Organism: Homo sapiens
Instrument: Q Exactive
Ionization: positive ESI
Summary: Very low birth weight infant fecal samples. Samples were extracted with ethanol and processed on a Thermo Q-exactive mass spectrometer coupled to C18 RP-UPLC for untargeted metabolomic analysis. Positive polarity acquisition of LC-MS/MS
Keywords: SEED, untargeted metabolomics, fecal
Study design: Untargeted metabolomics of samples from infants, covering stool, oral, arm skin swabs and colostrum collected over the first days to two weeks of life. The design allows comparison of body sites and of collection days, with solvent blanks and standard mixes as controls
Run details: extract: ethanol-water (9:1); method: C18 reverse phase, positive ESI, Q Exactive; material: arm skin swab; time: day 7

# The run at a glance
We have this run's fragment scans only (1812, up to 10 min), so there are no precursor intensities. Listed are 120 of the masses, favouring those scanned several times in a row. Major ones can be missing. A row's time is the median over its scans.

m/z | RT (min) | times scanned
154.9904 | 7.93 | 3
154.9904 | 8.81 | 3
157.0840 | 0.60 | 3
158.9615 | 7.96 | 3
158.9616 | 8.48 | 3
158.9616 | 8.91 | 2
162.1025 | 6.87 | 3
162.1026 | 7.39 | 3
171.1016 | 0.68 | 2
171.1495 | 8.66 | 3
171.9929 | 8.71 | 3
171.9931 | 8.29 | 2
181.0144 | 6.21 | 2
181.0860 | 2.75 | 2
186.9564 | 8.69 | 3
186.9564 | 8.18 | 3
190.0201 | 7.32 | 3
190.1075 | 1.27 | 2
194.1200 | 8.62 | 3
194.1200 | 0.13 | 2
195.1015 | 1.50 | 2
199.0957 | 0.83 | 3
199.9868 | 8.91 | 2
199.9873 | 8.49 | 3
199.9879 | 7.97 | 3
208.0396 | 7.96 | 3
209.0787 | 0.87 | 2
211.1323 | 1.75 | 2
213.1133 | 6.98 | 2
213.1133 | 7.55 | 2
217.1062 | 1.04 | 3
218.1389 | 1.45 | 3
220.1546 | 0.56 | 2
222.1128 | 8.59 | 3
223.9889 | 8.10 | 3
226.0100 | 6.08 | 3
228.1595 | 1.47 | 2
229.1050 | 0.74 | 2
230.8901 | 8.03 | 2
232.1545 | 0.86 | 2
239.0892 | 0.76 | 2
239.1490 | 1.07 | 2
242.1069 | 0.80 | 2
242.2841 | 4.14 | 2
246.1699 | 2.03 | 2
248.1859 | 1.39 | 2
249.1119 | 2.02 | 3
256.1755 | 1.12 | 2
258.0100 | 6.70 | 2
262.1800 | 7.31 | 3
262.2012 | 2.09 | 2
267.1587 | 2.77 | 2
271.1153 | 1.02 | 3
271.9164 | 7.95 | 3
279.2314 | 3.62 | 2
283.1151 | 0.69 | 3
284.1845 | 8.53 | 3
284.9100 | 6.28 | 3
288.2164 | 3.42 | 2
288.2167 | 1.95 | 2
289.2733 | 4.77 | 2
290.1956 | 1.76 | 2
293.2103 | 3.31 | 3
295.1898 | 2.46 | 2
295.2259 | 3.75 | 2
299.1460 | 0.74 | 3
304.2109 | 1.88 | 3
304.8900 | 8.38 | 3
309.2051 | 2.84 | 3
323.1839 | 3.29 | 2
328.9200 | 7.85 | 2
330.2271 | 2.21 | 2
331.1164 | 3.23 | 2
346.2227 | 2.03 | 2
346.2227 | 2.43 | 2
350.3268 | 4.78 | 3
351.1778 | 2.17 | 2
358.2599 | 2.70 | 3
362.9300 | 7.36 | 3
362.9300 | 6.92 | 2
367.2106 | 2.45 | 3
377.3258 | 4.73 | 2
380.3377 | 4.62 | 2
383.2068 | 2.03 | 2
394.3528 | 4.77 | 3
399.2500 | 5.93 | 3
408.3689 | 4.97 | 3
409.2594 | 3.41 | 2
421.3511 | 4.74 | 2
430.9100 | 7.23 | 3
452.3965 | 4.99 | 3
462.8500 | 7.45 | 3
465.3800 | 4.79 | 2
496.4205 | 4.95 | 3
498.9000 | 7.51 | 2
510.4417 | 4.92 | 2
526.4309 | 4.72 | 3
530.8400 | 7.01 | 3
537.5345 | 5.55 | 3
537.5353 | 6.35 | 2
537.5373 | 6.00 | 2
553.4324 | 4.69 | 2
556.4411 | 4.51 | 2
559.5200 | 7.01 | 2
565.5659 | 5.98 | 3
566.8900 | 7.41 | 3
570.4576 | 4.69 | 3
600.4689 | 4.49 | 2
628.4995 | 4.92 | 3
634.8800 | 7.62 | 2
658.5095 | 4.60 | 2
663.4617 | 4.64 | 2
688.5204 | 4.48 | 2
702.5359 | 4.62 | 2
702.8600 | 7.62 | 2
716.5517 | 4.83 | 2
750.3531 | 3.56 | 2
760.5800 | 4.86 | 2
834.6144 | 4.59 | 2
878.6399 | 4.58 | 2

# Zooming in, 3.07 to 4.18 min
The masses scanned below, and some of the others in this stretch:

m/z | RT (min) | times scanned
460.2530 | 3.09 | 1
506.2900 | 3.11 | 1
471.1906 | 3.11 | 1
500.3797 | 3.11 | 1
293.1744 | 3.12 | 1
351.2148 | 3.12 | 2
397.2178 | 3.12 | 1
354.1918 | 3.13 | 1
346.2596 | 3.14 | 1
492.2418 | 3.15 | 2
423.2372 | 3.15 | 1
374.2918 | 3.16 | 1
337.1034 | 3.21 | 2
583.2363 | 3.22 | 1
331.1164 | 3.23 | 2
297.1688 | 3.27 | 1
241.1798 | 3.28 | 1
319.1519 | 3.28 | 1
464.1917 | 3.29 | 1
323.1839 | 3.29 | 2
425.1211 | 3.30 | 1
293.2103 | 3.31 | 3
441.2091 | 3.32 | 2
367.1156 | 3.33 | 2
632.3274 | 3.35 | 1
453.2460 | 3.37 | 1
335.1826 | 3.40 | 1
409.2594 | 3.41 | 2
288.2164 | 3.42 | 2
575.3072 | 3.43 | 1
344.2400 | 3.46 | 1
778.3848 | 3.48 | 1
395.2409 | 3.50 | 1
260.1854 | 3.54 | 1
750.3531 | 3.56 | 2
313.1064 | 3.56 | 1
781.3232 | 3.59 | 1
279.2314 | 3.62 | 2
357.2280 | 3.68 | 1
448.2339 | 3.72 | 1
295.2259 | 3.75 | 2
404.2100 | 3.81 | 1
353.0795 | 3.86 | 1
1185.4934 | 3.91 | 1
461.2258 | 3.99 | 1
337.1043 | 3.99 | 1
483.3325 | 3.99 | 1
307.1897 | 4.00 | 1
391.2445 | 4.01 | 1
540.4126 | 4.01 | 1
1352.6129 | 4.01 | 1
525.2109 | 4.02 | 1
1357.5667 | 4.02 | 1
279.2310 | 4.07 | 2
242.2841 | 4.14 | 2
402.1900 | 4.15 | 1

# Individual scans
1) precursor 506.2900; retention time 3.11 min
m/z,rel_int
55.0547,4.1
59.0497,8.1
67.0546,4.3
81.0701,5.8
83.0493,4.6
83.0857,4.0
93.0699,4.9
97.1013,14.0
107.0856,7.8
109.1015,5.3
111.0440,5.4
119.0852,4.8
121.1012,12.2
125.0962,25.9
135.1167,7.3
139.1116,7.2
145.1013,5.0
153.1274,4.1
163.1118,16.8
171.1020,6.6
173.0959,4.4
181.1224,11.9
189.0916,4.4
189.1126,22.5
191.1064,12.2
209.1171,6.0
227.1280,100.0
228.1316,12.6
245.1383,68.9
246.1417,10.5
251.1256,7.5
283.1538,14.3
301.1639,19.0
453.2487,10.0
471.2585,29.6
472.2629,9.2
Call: Small ions: 145.1013 C11H13+, 135.1167 C10H15+, 121.1012 C9H13+, 109.1015 C8H13+, 107.0856 C8H11+, 97.1013 C7H13+, 81.0701 C6H9+, 59.0497 C3H7O+.

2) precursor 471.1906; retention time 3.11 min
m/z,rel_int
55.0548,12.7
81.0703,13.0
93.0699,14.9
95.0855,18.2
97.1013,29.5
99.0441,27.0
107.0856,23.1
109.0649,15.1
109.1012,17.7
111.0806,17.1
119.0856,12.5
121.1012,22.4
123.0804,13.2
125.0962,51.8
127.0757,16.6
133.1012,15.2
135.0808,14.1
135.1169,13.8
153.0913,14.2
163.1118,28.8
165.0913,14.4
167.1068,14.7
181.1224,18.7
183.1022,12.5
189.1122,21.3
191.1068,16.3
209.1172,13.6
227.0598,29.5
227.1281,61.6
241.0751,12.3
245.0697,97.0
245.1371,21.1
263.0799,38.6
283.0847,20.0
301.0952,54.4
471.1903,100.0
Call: Small ions: 135.1169 C10H15+, 133.1012 C10H13+, 121.1012 C9H13+, 119.0856 C9H11+, 109.1012 C8H13+, 107.0856 C8H11+, 97.1013 C7H13+, 95.0855 C7H11+, 93.0699 C7H9+, 81.0703 C6H9+, 55.0548 C4H7+.

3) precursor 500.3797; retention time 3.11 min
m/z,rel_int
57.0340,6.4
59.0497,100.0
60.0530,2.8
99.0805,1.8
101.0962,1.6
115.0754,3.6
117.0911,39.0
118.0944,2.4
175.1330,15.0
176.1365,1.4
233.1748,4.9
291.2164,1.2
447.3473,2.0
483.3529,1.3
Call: Likely PPG (8), CC(O)COC(C)COC(C)COC(C)COC(C)COC(C)COC(C)COC(C)CO (C24H50O9, [M+NH4]+). Confidence 0.72. Likely class: Organooxygen compounds.
Fragment ions:
57.0340 C3H5O+
59.0497 C3H7O+
117.0911 C6H13O2+
175.1330 C9H19O3+
233.1748 C12H25O4+
Chance of each structure for C24H50O9 [M+NH4]+:
0.72 PPG (8), CC(O)COC(C)COC(C)COC(C)COC(C)COC(C)COC(C)COC(C)CO
0.06 CC(O)COC(C)COC(C)COC(C)COCC(C)OCC(C)OCC(C)OCC(C)O
0.22 none of these

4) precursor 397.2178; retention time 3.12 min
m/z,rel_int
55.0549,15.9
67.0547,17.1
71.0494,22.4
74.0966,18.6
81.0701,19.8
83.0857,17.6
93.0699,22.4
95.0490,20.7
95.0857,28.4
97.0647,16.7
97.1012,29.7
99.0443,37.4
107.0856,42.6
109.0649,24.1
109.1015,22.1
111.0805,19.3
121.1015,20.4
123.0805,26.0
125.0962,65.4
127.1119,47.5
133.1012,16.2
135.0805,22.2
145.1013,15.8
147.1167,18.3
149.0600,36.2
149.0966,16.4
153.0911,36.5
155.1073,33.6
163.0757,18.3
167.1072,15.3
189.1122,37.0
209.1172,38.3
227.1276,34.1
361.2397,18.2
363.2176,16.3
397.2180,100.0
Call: Best ion formula, uncertain: C19H34NaO7+. Another ion of the same compound would help confirm this. Confidence 0.57.
Fragment ions:
55.0549 C4H7+
67.0547 C5H7+
71.0494 C4H7O+
81.0701 C6H9+
83.0857 C6H11+
93.0699 C7H9+
95.0490 C6H7O+
95.0857 C7H11+
97.0647 C6H9O+
97.1012 C7H13+
99.0443 C5H7O2+
107.0856 C8H11+
109.0649 C7H9O+
109.1015 C8H13+
111.0805 C7H11O+
121.1015 C9H13+
123.0805 C8H11O+
125.0962 C8H13O+
127.1119 C8H15O+
133.1012 C10H13+
135.0805 C9H11O+
145.1013 C11H13+
147.1167 C11H15+
149.0600 C9H9O2+
149.0966 C10H13O+
153.0911 C9H13O2+
155.1073 C9H15O2+
163.0757 C10H11O2+
167.1072 C10H15O2+
189.1122 C9H17O4+
209.1172 C12H17O3+
227.1276 C12H19O4+
397.2180 precursor

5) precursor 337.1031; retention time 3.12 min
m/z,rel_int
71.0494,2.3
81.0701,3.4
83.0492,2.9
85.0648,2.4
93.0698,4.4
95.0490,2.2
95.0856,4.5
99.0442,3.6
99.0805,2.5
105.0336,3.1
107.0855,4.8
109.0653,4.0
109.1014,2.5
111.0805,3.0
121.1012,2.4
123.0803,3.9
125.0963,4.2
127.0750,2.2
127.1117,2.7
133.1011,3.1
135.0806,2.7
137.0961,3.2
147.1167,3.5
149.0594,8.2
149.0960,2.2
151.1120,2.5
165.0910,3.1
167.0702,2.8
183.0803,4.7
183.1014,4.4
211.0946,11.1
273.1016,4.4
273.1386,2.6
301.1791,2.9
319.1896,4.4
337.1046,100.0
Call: Best ion formula, uncertain: C18H18NaO5+. Confidence 0.59.
Fragment ions:
71.0494 C4H7O+
81.0701 C6H9+
83.0492 C5H7O+
85.0648 C5H9O+
93.0698 C7H9+
95.0490 C6H7O+
95.0856 C7H11+
99.0442 C5H7O2+
99.0805 C6H11O+
105.0336 C7H5O+
107.0855 C8H11+
109.0653 C7H9O+
109.1014 C8H13+
111.0805 C7H11O+
121.1012 C9H13+
123.0803 C8H11O+
125.0963 C8H13O+
127.0750 C7H11O2+
133.1011 C10H13+
135.0806 C9H11O+
137.0961 C9H13O+
147.1167 C11H15+
149.0594 C9H9O2+
149.0960 C10H13O+
151.1120 C10H15O+
165.0910 C10H13O2+
167.0702 C9H11O3+
183.0803 C13H11O+
183.1014 C10H15O3+
337.1046 precursor

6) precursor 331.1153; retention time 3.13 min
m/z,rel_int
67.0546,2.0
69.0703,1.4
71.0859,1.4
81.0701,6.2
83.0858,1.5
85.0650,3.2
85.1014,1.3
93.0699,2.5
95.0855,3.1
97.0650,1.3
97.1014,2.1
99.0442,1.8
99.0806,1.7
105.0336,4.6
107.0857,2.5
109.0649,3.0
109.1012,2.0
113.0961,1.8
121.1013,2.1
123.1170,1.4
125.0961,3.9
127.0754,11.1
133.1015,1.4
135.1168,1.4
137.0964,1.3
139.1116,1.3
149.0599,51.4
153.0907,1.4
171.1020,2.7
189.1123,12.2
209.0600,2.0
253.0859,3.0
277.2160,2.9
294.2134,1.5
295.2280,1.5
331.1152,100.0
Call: Best ion formula, uncertain: C18H19O6+. This scan alone may not settle the call. Confidence 0.68.
Fragment ions:
81.0701 C6H9+
85.0650 C5H9O+
93.0699 C7H9+
95.0855 C7H11+
97.1014 C7H13+
105.0336 C7H5O+
107.0857 C8H11+
109.0649 C7H9O+
121.1013 C9H13+
125.0961 C8H13O+
127.0754 C7H11O2+
149.0599 C9H9O2+
253.0859 C16H13O3+ (loss of C2H6O3)
331.1152 precursor

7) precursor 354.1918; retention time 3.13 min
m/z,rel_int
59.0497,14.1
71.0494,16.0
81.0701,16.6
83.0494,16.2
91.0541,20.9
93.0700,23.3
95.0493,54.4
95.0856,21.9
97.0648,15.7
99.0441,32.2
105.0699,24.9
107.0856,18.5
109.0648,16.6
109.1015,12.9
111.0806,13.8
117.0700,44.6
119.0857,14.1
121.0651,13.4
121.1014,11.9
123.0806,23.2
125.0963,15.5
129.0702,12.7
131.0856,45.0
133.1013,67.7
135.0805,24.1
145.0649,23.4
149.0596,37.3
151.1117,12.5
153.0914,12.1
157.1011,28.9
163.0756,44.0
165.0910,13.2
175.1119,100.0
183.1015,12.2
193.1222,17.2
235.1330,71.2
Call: The ion is C18H28NO6+. This scan alone may not settle the call. Confidence 0.93.
Fragment ions:
59.0497 C3H7O+
71.0494 C4H7O+
81.0701 C6H9+
83.0494 C5H7O+
91.0541 C7H7+
93.0700 C7H9+
95.0493 C6H7O+
95.0856 C7H11+
97.0648 C6H9O+
99.0441 C5H7O2+
105.0699 C8H9+
107.0856 C8H11+
109.0648 C7H9O+
109.1015 C8H13+
111.0806 C7H11O+
117.0700 C9H9+
119.0857 C9H11+
121.0651 C8H9O+
121.1014 C9H13+
123.0806 C8H11O+
125.0963 C8H13O+
129.0702 C10H9+
131.0856 C10H11+
133.1013 C10H13+
135.0805 C9H11O+
145.0649 C10H9O+
149.0596 C9H9O2+
151.1117 C10H15O+
153.0914 C9H13O2+
157.1011 C12H13+
163.0756 C10H11O2+
165.0910 C10H13O2+
175.1119 C12H15O+
183.1015 C10H15O3+
193.1222 C12H17O2+
235.1330 C14H19O3+

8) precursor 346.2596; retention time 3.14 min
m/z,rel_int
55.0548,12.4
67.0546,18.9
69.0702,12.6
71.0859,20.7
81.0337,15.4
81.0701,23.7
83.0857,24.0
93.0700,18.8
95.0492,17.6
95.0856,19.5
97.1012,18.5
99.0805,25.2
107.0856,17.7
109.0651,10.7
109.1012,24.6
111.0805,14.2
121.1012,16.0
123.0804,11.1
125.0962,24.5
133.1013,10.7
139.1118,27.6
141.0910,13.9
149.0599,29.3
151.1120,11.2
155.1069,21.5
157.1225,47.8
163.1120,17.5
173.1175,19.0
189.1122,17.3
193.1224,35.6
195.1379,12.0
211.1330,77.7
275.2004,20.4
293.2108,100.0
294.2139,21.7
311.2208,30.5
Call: Best ion formula, uncertain: C18H36NO5+. Confidence 0.53.
Fragment ions:
55.0548 C4H7+
67.0546 C5H7+
69.0702 C5H9+
71.0859 C5H11+
81.0337 C5H5O+
81.0701 C6H9+
83.0857 C6H11+
93.0700 C7H9+
95.0492 C6H7O+
95.0856 C7H11+
97.1012 C7H13+
99.0805 C6H11O+
107.0856 C8H11+
109.0651 C7H9O+
109.1012 C8H13+
111.0805 C7H11O+
121.1012 C9H13+
123.0804 C8H11O+
125.0962 C8H13O+
133.1013 C10H13+
139.1118 C9H15O+
141.0910 C8H13O2+
149.0599 C9H9O2+
151.1120 C10H15O+
155.1069 C9H15O2+
157.1225 C9H17O2+
163.1120 C11H15O+
173.1175 C9H17O3+
189.1122 C9H17O4+
275.2004 C18H27O2+
293.2108 C18H29O3+ (loss of 2 H2O + NH3)
311.2208 C18H31O4+ (loss of H2O + NH3)

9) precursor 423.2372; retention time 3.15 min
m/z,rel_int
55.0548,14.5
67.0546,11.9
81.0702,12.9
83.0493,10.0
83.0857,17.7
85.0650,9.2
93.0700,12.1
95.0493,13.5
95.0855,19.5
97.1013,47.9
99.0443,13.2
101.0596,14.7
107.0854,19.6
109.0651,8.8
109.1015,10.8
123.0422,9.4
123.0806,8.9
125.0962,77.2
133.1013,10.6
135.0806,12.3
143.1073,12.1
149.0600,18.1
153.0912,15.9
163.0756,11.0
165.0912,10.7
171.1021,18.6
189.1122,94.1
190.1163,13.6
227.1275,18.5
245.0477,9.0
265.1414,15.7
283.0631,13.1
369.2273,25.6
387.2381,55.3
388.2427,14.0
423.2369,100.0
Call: Best ion formula, uncertain: C21H36NaO7+. Confidence 0.63.
Fragment ions:
55.0548 C4H7+
67.0546 C5H7+
81.0702 C6H9+
83.0493 C5H7O+
83.0857 C6H11+
85.0650 C5H9O+
93.0700 C7H9+
95.0493 C6H7O+
95.0855 C7H11+
97.1013 C7H13+
99.0443 C5H7O2+
101.0596 C5H9O2+
107.0854 C8H11+
109.0651 C7H9O+
109.1015 C8H13+
123.0422 C5H8NaO2+
123.0806 C8H11O+
125.0962 C8H13O+
133.1013 C10H13+
135.0806 C9H11O+
143.1073 C8H15O2+
149.0600 C9H9O2+
153.0912 C9H13O2+
163.0756 C10H11O2+
165.0912 C10H13O2+
171.1021 C9H15O3+
189.1122 C9H17O4+
227.1275 C12H19O4+
265.1414 C13H22NaO4+
423.2369 precursor
Chance of each structure for C21H36O7 [M+Na]+:
0.05 CCC(CC1CCC(C(C)C(=O)OC)O1)OC(=O)C(C)C1CCC(CCO)O1 (in silico)
0.05 Bonactin, CCC(O)CC1CCC(C(C)C(=O)OC(C)CC2CCC(C(C)C(=O)O)O2)O1
0.90 none of these

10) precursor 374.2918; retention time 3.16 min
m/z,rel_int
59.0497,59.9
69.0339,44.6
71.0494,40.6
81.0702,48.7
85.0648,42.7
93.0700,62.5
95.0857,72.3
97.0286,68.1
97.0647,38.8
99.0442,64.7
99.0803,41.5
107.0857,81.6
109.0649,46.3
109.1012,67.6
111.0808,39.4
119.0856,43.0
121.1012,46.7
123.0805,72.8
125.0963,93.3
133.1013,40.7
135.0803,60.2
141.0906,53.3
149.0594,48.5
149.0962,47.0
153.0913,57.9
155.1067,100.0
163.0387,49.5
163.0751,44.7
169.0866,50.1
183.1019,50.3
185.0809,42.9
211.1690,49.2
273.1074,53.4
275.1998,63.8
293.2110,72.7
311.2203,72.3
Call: Best ion formula, uncertain: C20H40NO5+. Confidence 0.56.
Fragment ions:
59.0497 C3H7O+
69.0339 C4H5O+
71.0494 C4H7O+
81.0702 C6H9+
85.0648 C5H9O+
93.0700 C7H9+
95.0857 C7H11+
97.0286 C5H5O2+
97.0647 C6H9O+
99.0442 C5H7O2+
99.0803 C6H11O+
107.0857 C8H11+
109.0649 C7H9O+
109.1012 C8H13+
111.0808 C7H11O+
119.0856 C9H11+
121.1012 C9H13+
123.0805 C8H11O+
125.0963 C8H13O+
133.1013 C10H13+
135.0803 C9H11O+
141.0906 C8H13O2+
149.0594 C9H9O2+
149.0962 C10H13O+
153.0913 C9H13O2+
155.1067 C9H15O2+
163.0751 C10H11O2+
169.0866 C9H13O3+
183.1019 C10H15O3+
185.0809 C9H13O4+
211.1690 C13H23O2+
275.1998 C18H27O2+
293.2110 C18H29O3+
311.2203 C18H31O4+

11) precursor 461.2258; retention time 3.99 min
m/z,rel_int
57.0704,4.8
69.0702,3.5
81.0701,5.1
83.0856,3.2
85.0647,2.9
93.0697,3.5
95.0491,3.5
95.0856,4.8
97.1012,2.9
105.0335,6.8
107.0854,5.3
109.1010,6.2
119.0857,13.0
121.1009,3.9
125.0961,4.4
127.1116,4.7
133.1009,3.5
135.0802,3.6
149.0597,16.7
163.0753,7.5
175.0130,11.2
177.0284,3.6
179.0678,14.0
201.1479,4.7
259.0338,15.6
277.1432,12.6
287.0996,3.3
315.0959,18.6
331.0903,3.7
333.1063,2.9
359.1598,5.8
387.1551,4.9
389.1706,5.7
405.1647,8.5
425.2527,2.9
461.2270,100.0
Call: C20H39NaO8P+; most likely C20H39O8P as [M+Na]+. No structure assigned. Another ion of the same compound would help confirm this. Confidence 0.74.
Fragment ions:
57.0704 C4H9+
69.0702 C5H9+
81.0701 C6H9+
83.0856 C6H11+
85.0647 C5H9O+
93.0697 C7H9+
95.0491 C6H7O+
95.0856 C7H11+
97.1012 C7H13+
105.0335 C7H5O+
107.0854 C8H11+
109.1010 C8H13+
119.0857 C9H11+
121.1009 C9H13+
125.0961 C8H13O+
127.1116 C8H15O+
133.1009 C10H13+
135.0802 C9H11O+
149.0597 C9H9O2+
163.0753 C10H11O2+
175.0130 C4H9NaO4P+
177.0284 C4H11NaO4P+
179.0678 C8H12NaO3+
201.1479 C11H21O3+
259.0338 C8H13NaO6P+
315.0959 C12H21NaO6P+
331.0903 C12H21NaO7P+
333.1063 C12H23NaO7P+
387.1551 C16H29NaO7P+ (loss of C4H10O)
405.1647 C16H31NaO8P+ (loss of C4H8)
461.2270 precursor

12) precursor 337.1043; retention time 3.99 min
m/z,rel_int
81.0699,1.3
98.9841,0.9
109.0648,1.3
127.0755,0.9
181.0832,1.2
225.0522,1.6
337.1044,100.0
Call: Best ion formula, uncertain: C18H18NaO5+. Confidence 0.51.
Fragment ions:
81.0699 C6H9+
109.0648 C7H9O+
127.0755 C7H11O2+
225.0522 C12H10NaO3+
337.1044 precursor

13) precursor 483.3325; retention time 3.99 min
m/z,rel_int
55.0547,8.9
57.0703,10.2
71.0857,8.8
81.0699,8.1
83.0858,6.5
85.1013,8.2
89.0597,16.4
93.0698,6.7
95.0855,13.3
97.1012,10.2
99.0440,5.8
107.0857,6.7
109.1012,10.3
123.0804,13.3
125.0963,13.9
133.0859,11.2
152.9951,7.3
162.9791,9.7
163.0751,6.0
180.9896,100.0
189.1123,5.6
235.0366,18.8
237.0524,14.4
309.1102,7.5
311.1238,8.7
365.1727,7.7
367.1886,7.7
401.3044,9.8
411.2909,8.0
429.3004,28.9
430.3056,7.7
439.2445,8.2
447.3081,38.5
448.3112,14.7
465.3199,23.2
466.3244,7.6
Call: Best ion formula, uncertain: C27H47O7+. This scan alone may not settle the call. Confidence 0.86.
Fragment ions:
55.0547 C4H7+
57.0703 C4H9+
71.0857 C5H11+
81.0699 C6H9+
83.0858 C6H11+
85.1013 C6H13+
93.0698 C7H9+
95.0855 C7H11+
97.1012 C7H13+
99.0440 C5H7O2+
107.0857 C8H11+
109.1012 C8H13+
123.0804 C8H11O+
125.0963 C8H13O+
163.0751 C10H11O2+
189.1123 C9H17O4+
401.3044 C26H41O3+
411.2909 C27H39O3+
429.3004 C27H41O4+ (loss of 3 H2O)
447.3081 C27H43O5+ (loss of 2 H2O)
465.3199 C27H45O6+ (loss of H2O)

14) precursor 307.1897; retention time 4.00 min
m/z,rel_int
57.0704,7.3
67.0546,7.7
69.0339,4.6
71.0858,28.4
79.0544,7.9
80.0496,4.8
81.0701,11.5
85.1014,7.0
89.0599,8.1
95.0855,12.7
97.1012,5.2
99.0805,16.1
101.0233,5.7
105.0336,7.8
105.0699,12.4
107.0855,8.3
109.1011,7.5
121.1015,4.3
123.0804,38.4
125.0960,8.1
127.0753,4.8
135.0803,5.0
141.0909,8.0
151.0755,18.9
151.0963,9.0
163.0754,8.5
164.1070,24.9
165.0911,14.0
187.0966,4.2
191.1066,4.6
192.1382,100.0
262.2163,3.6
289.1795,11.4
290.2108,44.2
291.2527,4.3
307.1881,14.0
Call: The ion is C18H27O4+. This scan alone may not settle the call.

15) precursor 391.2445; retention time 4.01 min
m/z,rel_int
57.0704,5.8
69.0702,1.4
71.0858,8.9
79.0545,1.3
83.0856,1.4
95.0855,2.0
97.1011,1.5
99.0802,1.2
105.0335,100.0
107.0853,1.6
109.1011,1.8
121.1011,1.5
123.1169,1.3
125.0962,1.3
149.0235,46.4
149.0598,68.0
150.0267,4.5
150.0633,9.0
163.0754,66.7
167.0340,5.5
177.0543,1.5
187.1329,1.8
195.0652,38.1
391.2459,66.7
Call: Best ion formula, uncertain: C21H36NaO5+. This scan alone may not settle the call. Confidence 0.67.
Fragment ions:
57.0704 C4H9+
71.0858 C5H11+
105.0335 C7H5O+
149.0235 C8H5O3+
149.0598 C9H9O2+
163.0754 C10H11O2+
167.0340 C8H7O4+
195.0652 C10H11O4+
391.2459 precursor

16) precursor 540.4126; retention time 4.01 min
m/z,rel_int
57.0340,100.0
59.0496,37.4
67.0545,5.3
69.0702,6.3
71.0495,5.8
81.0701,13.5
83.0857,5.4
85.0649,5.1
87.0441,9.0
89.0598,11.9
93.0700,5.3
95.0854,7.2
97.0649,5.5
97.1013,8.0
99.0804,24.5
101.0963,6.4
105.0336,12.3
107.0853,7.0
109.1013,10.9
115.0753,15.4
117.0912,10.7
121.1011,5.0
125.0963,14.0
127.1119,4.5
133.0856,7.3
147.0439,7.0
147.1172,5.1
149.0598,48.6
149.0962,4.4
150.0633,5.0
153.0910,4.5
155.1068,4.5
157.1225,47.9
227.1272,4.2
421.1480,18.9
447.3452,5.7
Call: C27H58NO9+; most likely C27H54O9 as [M+NH4]+. No structure assigned. Confidence 0.79. Likely class: Organooxygen compounds. This scan alone may not settle the call.
Fragment ions:
57.0340 C3H5O+
59.0496 C3H7O+
67.0545 C5H7+
69.0702 C5H9+
71.0495 C4H7O+
81.0701 C6H9+
83.0857 C6H11+
85.0649 C5H9O+
87.0441 C4H7O2+
89.0598 C4H9O2+
93.0700 C7H9+
95.0854 C7H11+
97.0649 C6H9O+
97.1013 C7H13+
99.0804 C6H11O+
101.0963 C6H13O+
105.0336 C7H5O+
107.0853 C8H11+
109.1013 C8H13+
115.0753 C6H11O2+
117.0912 C6H13O2+
121.1011 C9H13+
125.0963 C8H13O+
127.1119 C8H15O+
133.0856 C6H13O3+
147.0439 C9H7O2+
147.1172 C11H15+
149.0598 C9H9O2+
149.0962 C10H13O+
153.0910 C9H13O2+
155.1068 C9H15O2+
157.1225 C9H17O2+
227.1272 C12H19O4+
Chance of each structure for C27H54O9 [M+NH4]+:
0.16 C=CCOCC(C)OCC(C)OCC(C)OCC(C)OCC(C)OCC(C)OCC(C)OCC(C)O (in silico)
0.84 none of these

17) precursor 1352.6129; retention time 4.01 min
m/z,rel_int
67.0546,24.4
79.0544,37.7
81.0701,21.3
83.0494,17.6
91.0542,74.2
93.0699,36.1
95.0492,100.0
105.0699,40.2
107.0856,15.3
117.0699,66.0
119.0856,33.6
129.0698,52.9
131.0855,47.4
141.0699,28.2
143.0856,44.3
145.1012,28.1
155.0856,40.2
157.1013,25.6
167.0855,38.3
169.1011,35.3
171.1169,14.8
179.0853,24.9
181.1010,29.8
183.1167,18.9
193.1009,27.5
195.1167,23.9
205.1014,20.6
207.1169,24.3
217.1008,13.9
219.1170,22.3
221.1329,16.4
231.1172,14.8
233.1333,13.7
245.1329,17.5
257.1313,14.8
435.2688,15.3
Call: Small ions: 171.1169 C13H15+, 169.1011 C13H13+, 157.1013 C12H13+, 155.0856 C12H11+, 145.1012 C11H13+, 143.0856 C11H11+, 141.0699 C11H9+, 131.0855 C10H11+, 129.0698 C10H9+, 119.0856 C9H11+, 117.0699 C9H9+, 107.0856 C8H11+, 105.0699 C8H9+, 93.0699 C7H9+, 91.0542 C7H7+, 81.0701 C6H9+, 79.0544 C6H7+, 67.0546 C5H7+. Often a marker: 91.0542 (benzyl or tropylium); isomers are possible.

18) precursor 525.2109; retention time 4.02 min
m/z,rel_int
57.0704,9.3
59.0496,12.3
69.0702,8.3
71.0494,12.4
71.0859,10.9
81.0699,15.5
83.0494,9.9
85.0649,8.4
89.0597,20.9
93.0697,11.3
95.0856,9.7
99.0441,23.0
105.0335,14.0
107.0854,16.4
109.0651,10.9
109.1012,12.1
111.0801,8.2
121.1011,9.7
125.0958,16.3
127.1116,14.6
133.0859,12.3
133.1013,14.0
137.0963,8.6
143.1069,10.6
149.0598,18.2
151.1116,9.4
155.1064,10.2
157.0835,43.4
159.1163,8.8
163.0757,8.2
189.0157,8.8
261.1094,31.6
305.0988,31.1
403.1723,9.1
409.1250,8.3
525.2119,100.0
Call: C27H34NaO9+; most likely C27H34O9 as [M+Na]+. No structure assigned. This scan alone may not settle the call. Confidence 0.84.
Fragment ions:
57.0704 C4H9+
59.0496 C3H7O+
69.0702 C5H9+
71.0494 C4H7O+
71.0859 C5H11+
81.0699 C6H9+
83.0494 C5H7O+
85.0649 C5H9O+
89.0597 C4H9O2+
93.0697 C7H9+
95.0856 C7H11+
99.0441 C5H7O2+
105.0335 C7H5O+
107.0854 C8H11+
109.0651 C7H9O+
109.1012 C8H13+
111.0801 C7H11O+
121.1011 C9H13+
125.0958 C8H13O+
127.1116 C8H15O+
133.0859 C6H13O3+
133.1013 C10H13+
137.0963 C9H13O+
143.1069 C8H15O2+
149.0598 C9H9O2+
151.1116 C10H15O+
155.1064 C9H15O2+
157.0835 C6H14NaO3+
159.1163 C12H15+
163.0757 C10H11O2+
189.0157 C8H6NaO4+
261.1094 C13H18NaO4+
305.0988 C14H18NaO6+
409.1250 C21H22NaO7+
525.2119 precursor

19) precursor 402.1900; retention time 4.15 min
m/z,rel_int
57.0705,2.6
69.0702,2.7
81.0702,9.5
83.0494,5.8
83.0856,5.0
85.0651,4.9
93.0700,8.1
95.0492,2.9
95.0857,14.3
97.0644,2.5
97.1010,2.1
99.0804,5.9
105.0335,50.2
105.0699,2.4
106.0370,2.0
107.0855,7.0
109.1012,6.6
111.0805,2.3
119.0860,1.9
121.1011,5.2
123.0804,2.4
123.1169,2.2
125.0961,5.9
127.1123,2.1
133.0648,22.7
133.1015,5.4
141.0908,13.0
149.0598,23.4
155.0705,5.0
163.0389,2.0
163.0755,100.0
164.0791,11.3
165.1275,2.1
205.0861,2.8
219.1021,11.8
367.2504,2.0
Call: C22H28NO6+; most likely C22H24O6 as [M+NH4]+. No structure assigned. Confidence 0.96. Likely class: Benzene and substituted derivatives.
Fragment ions:
81.0702 C6H9+
83.0494 C5H7O+
83.0856 C6H11+
85.0651 C5H9O+
93.0700 C7H9+
95.0857 C7H11+
99.0804 C6H11O+
105.0335 C7H5O+
107.0855 C8H11+
109.1012 C8H13+
121.1011 C9H13+
125.0961 C8H13O+
133.0648 C9H9O+
133.1015 C10H13+
141.0908 C8H13O2+
149.0598 C9H9O2+
155.0705 C8H11O3+
163.0755 C10H11O2+
219.1021 C13H15O3+

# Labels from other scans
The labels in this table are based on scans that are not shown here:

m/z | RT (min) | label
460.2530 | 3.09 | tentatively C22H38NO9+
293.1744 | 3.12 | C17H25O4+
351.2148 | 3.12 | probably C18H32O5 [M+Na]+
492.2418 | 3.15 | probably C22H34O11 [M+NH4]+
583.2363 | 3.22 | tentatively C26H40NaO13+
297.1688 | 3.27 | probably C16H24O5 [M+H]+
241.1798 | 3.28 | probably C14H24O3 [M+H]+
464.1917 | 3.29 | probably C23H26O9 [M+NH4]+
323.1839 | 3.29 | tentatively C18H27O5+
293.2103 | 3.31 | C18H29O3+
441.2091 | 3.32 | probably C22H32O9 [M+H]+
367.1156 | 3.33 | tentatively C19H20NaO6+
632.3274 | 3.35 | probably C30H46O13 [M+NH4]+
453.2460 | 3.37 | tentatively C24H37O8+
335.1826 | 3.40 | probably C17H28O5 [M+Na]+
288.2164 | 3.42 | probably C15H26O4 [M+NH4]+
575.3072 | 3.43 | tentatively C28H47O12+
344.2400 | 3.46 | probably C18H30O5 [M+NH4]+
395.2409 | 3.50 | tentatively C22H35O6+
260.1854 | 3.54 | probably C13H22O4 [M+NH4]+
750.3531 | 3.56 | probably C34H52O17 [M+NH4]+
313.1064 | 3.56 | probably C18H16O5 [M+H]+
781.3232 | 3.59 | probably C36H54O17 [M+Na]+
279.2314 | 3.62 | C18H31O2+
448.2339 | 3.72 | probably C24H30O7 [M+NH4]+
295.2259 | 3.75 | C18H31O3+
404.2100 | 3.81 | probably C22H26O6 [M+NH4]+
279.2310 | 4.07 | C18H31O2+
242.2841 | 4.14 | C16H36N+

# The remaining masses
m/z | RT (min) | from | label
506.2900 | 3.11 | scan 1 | unknown
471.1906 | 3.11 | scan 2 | unknown
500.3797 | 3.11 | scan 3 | likely PPG (8), C24H50O9 [M+NH4]+, usually a lab contaminant
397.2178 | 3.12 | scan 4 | tentatively C19H34NaO7+
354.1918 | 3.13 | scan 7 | probably C18H28NO6+
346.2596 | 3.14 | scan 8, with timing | probably [M+NH4]+ of the molecule that gives 351.2148 (C18H32O5)
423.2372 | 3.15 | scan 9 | tentatively C21H36NaO7+
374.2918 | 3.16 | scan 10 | tentatively C20H40NO5+
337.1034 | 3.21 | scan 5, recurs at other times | tentatively C18H18NaO5+ (perhaps background, or a peak's tail)
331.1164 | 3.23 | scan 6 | tentatively C18H19O6+
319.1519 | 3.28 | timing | probably [M+Na]+ of the molecule that gives 297.1688 (C16H24O5)
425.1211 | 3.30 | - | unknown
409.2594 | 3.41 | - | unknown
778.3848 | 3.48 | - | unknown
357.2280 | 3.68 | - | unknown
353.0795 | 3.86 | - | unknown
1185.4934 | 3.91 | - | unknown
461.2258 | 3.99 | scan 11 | probably C20H39O8P [M+Na]+
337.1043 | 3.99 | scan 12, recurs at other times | tentatively C18H18NaO5+ (perhaps background, or a peak's tail)
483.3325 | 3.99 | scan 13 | tentatively C27H47O7+
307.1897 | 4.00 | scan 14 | probably C18H27O4+
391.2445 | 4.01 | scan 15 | tentatively C21H36NaO5+
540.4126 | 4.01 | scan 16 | probably C27H54O9 [M+NH4]+
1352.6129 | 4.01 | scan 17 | unknown
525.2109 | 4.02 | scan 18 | probably C27H34O9 [M+Na]+
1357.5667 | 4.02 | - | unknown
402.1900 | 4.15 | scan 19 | probably C22H24O6 [M+NH4]+

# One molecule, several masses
- At 3.12 min, 2 masses probably come from one molecule, C18H32O5: 351.2148 [M+Na]+ and 346.2596 [M+NH4]+.
- At 3.27 min, 2 masses probably come from one molecule, C16H24O5: 297.1688 [M+H]+ and 319.1519 [M+Na]+.